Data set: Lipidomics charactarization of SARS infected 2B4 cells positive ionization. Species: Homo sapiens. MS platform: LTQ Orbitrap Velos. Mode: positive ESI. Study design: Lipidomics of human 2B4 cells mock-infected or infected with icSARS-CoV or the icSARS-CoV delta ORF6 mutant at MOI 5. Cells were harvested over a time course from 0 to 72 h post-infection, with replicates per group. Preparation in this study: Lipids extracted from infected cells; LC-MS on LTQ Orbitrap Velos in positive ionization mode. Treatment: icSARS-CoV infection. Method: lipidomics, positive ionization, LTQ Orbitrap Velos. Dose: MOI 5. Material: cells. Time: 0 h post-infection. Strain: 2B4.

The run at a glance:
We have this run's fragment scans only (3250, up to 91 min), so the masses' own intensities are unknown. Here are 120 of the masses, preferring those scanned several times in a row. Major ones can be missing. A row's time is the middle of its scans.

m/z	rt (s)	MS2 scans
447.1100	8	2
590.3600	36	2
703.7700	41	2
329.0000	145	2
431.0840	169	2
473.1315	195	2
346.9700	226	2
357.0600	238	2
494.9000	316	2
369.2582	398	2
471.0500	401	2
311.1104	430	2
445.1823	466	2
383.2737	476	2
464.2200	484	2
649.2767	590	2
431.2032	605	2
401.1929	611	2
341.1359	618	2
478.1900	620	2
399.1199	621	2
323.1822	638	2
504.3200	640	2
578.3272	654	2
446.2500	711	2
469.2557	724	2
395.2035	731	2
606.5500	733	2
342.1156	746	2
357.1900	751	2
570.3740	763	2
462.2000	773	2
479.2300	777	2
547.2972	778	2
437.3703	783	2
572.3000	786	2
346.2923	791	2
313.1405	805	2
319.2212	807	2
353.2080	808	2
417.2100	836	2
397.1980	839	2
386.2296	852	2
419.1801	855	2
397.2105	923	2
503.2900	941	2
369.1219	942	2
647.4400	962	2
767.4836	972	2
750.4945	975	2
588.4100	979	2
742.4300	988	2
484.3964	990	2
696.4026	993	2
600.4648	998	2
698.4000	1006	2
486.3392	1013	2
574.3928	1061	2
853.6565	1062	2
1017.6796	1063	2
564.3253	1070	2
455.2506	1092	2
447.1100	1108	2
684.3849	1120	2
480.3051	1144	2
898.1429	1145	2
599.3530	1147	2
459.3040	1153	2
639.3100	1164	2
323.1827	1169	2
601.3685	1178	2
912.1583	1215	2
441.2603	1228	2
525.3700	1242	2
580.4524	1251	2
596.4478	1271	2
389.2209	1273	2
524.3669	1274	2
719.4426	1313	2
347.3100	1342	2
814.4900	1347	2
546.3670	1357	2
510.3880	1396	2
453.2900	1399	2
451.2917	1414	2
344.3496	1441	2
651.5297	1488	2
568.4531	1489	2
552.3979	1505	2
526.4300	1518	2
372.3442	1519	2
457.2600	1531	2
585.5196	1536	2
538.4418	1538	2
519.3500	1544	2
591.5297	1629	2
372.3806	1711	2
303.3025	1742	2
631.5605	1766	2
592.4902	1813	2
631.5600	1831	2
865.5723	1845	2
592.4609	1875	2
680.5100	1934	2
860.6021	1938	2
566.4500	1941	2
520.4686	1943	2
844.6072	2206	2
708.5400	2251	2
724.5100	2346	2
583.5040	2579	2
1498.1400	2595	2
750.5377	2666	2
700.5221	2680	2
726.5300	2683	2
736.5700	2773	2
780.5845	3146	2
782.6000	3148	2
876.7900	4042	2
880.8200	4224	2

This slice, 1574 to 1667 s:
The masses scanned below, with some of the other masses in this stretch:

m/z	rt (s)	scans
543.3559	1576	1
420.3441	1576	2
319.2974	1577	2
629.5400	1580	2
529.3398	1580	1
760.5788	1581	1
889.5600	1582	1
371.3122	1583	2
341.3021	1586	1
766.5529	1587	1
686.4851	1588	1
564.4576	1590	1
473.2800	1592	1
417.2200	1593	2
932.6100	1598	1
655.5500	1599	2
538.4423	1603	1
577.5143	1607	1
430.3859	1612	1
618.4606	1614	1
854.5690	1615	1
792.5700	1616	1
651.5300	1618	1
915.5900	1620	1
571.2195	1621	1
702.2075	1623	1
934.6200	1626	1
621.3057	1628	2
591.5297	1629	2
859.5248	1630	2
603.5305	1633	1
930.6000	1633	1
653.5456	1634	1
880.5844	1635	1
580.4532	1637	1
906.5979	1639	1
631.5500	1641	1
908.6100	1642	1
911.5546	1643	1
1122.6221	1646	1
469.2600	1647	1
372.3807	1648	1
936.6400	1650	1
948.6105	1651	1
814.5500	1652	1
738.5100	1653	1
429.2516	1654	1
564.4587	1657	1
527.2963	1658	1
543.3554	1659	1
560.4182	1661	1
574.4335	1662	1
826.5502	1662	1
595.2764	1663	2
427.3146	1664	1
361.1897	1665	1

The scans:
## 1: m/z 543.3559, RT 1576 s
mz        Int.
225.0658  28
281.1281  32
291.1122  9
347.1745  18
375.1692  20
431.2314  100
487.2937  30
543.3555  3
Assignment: Likely formula C33H51O4P ([M+H]+, ion C33H52O4P+). Estimated probability 0.88.
Peaks:
m/z 225.0658 C11H14O3P+
m/z 281.1281 C15H22O3P+
m/z 291.1122 C16H20O3P+
m/z 347.1745 C20H28O3P+ (loss of C13H24O)
m/z 375.1692 C21H28O4P+ (loss of C12H24)
m/z 431.2314 C25H36O4P+ (loss of C8H16)
m/z 487.2937 C29H44O4P+ (loss of C4H8)
m/z 543.3555 C33H52O4P+ precursor

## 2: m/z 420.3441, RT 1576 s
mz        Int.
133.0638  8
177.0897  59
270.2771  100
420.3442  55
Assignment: Best ion formula, uncertain: C26H46NO3+. Estimated probability 0.79.
Peaks:
m/z 133.0638 C9H9O+
m/z 177.0897 C11H13O2+
m/z 270.2771 C17H36NO+ (loss of C9H10O2)
m/z 420.3442 C26H46NO3+ precursor

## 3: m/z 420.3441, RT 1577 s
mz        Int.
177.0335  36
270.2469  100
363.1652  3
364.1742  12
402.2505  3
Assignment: Best ion formula, uncertain: C26H46NO3+. This scan alone may not settle the call. Much of the strong signal is not assigned to this ion.

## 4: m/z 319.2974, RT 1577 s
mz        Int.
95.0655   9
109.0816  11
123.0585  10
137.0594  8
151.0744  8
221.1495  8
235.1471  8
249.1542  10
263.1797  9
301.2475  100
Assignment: Composition C22H39O+; not identified further. This scan alone may not settle the call. Much of the strong signal is not assigned to this ion.

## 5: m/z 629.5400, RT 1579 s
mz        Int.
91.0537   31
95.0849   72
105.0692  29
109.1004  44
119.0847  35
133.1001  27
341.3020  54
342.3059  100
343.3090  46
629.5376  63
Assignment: By mass alone: 133.1001 C10H13+, 119.0847 C9H11+, 109.1004 C8H13+, 105.0692 C8H9+, 95.0849 C7H11+, 91.0537 C7H7+. No confident formula. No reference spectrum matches.

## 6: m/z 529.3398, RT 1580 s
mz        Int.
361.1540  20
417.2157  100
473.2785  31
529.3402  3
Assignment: Best ion formula, uncertain: C32H50O4P+. Estimated probability 0.52.
Peaks:
m/z 361.1540 C20H26O4P+ (loss of C12H24)
m/z 417.2157 C24H34O4P+ (loss of C8H16)
m/z 473.2785 C28H42O4P+ (loss of C4H8)
m/z 529.3402 C32H50O4P+ precursor

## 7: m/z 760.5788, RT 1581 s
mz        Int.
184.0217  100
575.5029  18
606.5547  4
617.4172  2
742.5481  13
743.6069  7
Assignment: Composition C42H83NO8P+; not identified further. This scan alone may not settle the call.

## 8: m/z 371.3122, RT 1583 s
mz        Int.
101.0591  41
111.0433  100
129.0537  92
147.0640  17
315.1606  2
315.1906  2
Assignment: [M+H]+ of C22H42O4; best candidate, uncertain: Di(2-ethylhexyl) adipate, CCCCC(CC)COC(=O)CCCCC(=O)OCC(CC)CCCC. This scan alone may not settle the call. Estimated probability 0.53.
Structure candidates for C22H42O4 [M+H]+, most likely first:
Di(2-ethylhexyl) adipate, CCCCC(CC)COC(=O)CCCCC(=O)OCC(CC)CCCC, p=53%
Dioctyl adipate, CCCCCCCCOC(=O)CCCCC(=O)OCCCCCCCC, p=8%
not listed, p=39%
Peaks:
m/z 101.0591 C5H9O2+
m/z 111.0433 C6H7O2+
m/z 129.0537 C6H9O3+
m/z 147.0640 C6H11O4+

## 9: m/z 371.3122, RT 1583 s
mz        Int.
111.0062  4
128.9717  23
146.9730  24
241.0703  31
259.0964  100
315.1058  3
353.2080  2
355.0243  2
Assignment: Composition C22H43O4+; not identified further. This scan alone may not settle the call. Much of the strong signal is not assigned to this ion.

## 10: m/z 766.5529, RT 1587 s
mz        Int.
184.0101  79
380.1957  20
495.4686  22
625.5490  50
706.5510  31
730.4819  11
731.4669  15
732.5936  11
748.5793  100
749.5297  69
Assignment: Best ion formula, uncertain: C40H81NO10P+. This scan alone may not settle the call.

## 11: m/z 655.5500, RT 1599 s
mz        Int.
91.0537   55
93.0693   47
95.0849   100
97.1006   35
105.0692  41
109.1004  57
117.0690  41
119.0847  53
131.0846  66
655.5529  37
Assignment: By mass alone: 131.0846 C10H11+, 119.0847 C9H11+, 117.0690 C9H9+, 109.1004 C8H13+, 105.0692 C8H9+, 97.1006 C7H13+, 95.0849 C7H11+, 93.0693 C7H9+, 91.0537 C7H7+. No confident formula. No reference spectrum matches.

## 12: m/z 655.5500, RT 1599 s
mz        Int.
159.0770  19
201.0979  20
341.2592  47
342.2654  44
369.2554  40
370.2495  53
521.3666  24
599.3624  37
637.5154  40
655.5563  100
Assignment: No confident formula. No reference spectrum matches.

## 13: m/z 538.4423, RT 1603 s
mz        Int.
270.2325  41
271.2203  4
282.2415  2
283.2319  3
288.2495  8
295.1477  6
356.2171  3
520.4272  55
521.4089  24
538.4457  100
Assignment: Best ion formula, uncertain: C32H60NO5+. This scan alone may not settle the call.

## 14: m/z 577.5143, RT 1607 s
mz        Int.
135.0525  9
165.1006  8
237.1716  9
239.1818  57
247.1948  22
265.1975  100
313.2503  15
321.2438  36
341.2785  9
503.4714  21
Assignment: Composition C37H69O4+; not identified further. This scan alone may not settle the call.

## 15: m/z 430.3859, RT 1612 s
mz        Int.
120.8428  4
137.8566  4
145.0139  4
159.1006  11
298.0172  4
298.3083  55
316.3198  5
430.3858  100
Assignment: Best ion formula, uncertain: C25H52NO4+. Estimated probability 0.79.
Peaks:
m/z 159.1006 C8H15O3+
m/z 298.3083 C19H40NO+ (loss of C6H12O3)
m/z 316.3198 C19H42NO2+ (loss of C6H10O2)
m/z 430.3858 C25H52NO4+ precursor

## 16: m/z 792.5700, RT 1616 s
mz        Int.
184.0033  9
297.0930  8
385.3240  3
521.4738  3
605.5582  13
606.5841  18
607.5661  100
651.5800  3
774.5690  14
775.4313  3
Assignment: Fragments are those of a phosphatidylserine. Mass fits PS 36:0, C42H82NO10P, as [M+H]+.
Peaks:
m/z 605.5582 C36H78O4P+ (loss of C6H5NO6)

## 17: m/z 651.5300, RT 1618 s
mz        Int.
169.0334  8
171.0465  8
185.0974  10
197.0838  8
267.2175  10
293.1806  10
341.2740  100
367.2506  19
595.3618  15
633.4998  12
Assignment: Composition C43H71O4+; not identified further. This scan alone may not settle the call. Much of the strong signal is not assigned to this ion.

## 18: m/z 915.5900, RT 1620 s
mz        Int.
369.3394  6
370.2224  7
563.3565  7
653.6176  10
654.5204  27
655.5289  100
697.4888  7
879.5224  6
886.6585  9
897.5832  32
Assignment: Probably PI 40:4, C49H87O13P, as [M+H]+. This scan alone may not settle the call. Estimated probability 0.70.
Peaks:
m/z 563.3565 C32H51O8+
m/z 653.6176 C45H81O2+
m/z 654.5204 C42H70O5+•
m/z 897.5832 C49H86O12P+ (loss of H2O)

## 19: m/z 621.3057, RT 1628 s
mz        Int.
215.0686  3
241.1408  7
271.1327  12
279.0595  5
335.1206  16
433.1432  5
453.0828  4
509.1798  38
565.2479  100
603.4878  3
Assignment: Composition C33H51O7P2+; not identified further. This scan alone may not settle the call.

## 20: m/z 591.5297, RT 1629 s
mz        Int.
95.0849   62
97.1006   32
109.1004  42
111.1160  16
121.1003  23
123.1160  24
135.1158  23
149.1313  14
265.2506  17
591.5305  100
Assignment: Likely formula C38H72O5 ([M+H-H2O]+, ion C38H71O4+). Estimated probability 0.95. Likely class: Glycerolipids.
Peaks:
m/z 95.0849 C7H11+
m/z 97.1006 C7H13+
m/z 109.1004 C8H13+
m/z 111.1160 C8H15+
m/z 121.1003 C9H13+
m/z 123.1160 C9H15+
m/z 135.1158 C10H15+
m/z 149.1313 C11H17+
m/z 265.2506 C18H33O+
m/z 591.5305 C38H71O4+ precursor

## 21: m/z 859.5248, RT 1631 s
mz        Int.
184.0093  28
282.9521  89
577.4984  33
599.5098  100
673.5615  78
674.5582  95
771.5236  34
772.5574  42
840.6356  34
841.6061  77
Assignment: Best ion formula, uncertain: C45H80O13P+. This scan alone may not settle the call.

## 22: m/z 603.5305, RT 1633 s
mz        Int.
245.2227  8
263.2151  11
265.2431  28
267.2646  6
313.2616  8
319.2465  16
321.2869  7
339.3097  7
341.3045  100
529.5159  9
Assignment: Best ion formula, uncertain: C39H71O4+. Estimated probability 0.84.
Peaks:
m/z 341.3045 C21H41O3+

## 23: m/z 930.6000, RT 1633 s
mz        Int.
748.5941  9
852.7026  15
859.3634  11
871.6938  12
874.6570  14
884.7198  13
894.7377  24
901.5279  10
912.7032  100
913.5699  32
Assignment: Best ion formula, uncertain: C49H89NO13P+. This scan alone may not settle the call. Much of the strong signal is not assigned to this ion.

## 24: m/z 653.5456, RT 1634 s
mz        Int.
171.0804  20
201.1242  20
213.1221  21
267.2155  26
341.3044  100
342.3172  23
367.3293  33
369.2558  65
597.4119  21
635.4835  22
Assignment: Composition C43H73O4+; not identified further. This scan alone may not settle the call. Much of the strong signal is not assigned to this ion.

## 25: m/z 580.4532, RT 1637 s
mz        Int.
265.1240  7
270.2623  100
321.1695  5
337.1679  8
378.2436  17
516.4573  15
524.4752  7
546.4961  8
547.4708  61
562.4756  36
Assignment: Best ion formula, uncertain: C34H62NO6+. This scan alone may not settle the call. Much of the strong signal is not assigned to this ion.

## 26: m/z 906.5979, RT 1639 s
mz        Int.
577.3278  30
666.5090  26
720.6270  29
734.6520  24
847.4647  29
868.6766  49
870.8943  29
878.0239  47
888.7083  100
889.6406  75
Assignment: Best ion formula, uncertain: C47H89NO13P+. This ion alone may not settle the call. Much of the strong signal is not assigned to this ion.

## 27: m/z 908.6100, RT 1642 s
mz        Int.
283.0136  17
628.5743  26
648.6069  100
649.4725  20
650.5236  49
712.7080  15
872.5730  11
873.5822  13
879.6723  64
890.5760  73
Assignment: Best ion formula, uncertain: C47H91NO13P+. This ion alone may not settle the call. Estimated probability 0.71.
Peaks:
m/z 283.0136 C15H8O4P+
m/z 648.6069 C45H78NO+
m/z 650.5236 C39H73NO4P+
m/z 872.5730 C47H85O12P+•
m/z 873.5822 C47H86O12P+ (loss of H2O + NH3)

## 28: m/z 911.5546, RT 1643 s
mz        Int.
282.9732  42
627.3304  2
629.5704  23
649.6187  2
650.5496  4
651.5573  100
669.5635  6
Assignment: Tentatively the lipid PI 38:3 (C47H85O13P, [M+Na]+). This scan alone may not settle the call. Estimated probability 0.68.

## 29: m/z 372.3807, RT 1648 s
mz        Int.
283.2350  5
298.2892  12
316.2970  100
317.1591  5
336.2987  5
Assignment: Best ion formula, uncertain: C23H50NO2+. This scan alone may not settle the call. Much of the strong signal is not assigned to this ion.

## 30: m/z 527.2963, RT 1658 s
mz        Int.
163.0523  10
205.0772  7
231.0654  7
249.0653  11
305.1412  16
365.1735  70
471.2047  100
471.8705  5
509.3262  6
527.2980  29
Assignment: Best ion formula, uncertain: C31H43O7+. This scan alone may not settle the call.

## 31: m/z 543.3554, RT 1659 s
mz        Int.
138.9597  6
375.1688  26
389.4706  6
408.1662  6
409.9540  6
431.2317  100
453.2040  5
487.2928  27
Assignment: Likely formula C33H51O4P ([M+H]+, ion C33H52O4P+). Estimated probability 0.89.
Peaks:
m/z 375.1688 C21H28O4P+ (loss of C12H24)
m/z 431.2317 C25H36O4P+ (loss of C8H16)
m/z 487.2928 C29H44O4P+ (loss of C4H8)

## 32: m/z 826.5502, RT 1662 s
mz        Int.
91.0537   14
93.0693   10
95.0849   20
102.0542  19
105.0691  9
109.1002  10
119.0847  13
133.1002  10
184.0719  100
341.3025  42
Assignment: Likely formula C45H80NO10P ([M+H]+, ion C45H81NO10P+). Estimated probability 0.83. Likely class: Glycerophospholipids. This scan alone may not settle the call.
Structure candidates for C45H80NO10P [M+H]+, most likely first:
CCCCCC=CCC=CCC=CCC=CCCCC(=O)OC(COC(=O)CCCCCCCCCCCCCCCCC)COP(=O)(O)OCCNCC(=O)O, p=20%
not listed, p=80%
Peaks:
m/z 91.0537 C7H7+
m/z 93.0693 C7H9+
m/z 95.0849 C7H11+
m/z 102.0542 C4H8NO2+
m/z 105.0691 C8H9+
m/z 109.1002 C8H13+
m/z 119.0847 C9H11+
m/z 133.1002 C10H13+
m/z 184.0719 C5H15NO4P+
m/z 341.3025 C21H41O3+

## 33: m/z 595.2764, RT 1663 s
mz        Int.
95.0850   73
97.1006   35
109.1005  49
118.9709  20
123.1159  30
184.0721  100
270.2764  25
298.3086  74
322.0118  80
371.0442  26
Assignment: By mass alone: 123.1159 C9H15+, 109.1005 C8H13+, 97.1006 C7H13+, 95.0850 C7H11+. No confident formula. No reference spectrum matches.

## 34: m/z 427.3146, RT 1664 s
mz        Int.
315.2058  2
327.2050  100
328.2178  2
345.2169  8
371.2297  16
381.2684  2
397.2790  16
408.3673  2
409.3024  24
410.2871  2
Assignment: No confident formula. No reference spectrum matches.

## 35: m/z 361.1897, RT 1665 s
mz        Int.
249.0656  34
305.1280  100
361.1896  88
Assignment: Best ion formula, uncertain: C21H30O3P+. Estimated probability 0.63.
Structure candidates for C21H29O3P [M+H]+, most likely first:
CC(C)(C)c1ccc(OP(C)(=O)Oc2ccc(C(C)(C)C)cc2)cc1, p=19%
CC(C)(C)c1ccccc1OP(C)(=O)Oc1ccccc1C(C)(C)C (in silico), p=3%
not listed, p=78%
Peaks:
m/z 249.0656 C13H14O3P+ (loss of C8H16)
m/z 305.1280 C17H22O3P+ (loss of C4H8)
m/z 361.1896 C21H30O3P+ precursor

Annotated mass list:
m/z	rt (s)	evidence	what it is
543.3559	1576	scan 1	probably C33H51O4P [M+H]+
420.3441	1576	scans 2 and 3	tentatively C26H46NO3+
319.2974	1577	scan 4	probably C22H39O+ (the spectrum may be mixed)
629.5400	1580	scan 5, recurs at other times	not assigned (perhaps background, or a peak's tail)
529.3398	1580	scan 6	tentatively C32H50O4P+
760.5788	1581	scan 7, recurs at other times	probably C42H83NO8P+ (perhaps background, or a peak's tail)
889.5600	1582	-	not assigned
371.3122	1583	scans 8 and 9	tentatively Di(2-ethylhexyl) adipate, C22H42O4 [M+H]+, usually a lab contaminant
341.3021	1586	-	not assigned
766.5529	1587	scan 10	tentatively C40H81NO10P+
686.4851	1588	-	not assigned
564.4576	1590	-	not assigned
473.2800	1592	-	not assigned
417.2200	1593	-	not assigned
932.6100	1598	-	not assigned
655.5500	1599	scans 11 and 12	not assigned
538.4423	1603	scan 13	tentatively C32H60NO5+
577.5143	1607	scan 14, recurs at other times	probably C37H69O4+ (perhaps background, or a peak's tail)
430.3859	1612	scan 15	tentatively C25H52NO4+
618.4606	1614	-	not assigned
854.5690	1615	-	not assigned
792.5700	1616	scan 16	PS 36:0, C42H82NO10P [M+H]+
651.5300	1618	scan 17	probably C43H71O4+ (the spectrum may be mixed)
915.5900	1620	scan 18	likely PI 40:4, C49H87O13P [M+H]+
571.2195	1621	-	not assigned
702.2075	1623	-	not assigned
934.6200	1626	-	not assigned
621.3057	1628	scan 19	probably C33H51O7P2+
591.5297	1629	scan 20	probably C38H72O5 [M+H-H2O]+
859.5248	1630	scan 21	tentatively C45H80O13P+
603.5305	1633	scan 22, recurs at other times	tentatively C39H71O4+ (perhaps background, or a peak's tail)
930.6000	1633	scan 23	tentatively C49H89NO13P+ (the spectrum may be mixed)
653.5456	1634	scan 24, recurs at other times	probably C43H73O4+ (the spectrum may be mixed) (perhaps background, or a peak's tail)
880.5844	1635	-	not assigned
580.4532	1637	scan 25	tentatively C34H62NO6+ (the spectrum may be mixed)
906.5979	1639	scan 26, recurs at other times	tentatively C47H89NO13P+ (the spectrum may be mixed) (perhaps background, or a peak's tail)
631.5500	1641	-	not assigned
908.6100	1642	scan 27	tentatively C47H91NO13P+
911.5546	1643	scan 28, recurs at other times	tentatively PI 38:3, C47H85O13P [M+Na]+ (perhaps background, or a peak's tail)
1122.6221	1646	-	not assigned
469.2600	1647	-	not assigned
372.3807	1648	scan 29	tentatively C23H50NO2+ (the spectrum may be mixed)
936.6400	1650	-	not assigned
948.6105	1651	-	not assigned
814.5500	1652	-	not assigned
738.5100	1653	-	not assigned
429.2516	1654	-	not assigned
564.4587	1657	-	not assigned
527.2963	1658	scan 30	tentatively C31H43O7+
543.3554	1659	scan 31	probably C33H51O4P [M+H]+
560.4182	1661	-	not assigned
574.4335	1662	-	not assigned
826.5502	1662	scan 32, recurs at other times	probably C45H80NO10P [M+H]+ (perhaps background, or a peak's tail)
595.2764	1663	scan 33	not assigned
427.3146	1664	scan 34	not assigned
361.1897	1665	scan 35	tentatively C21H30O3P+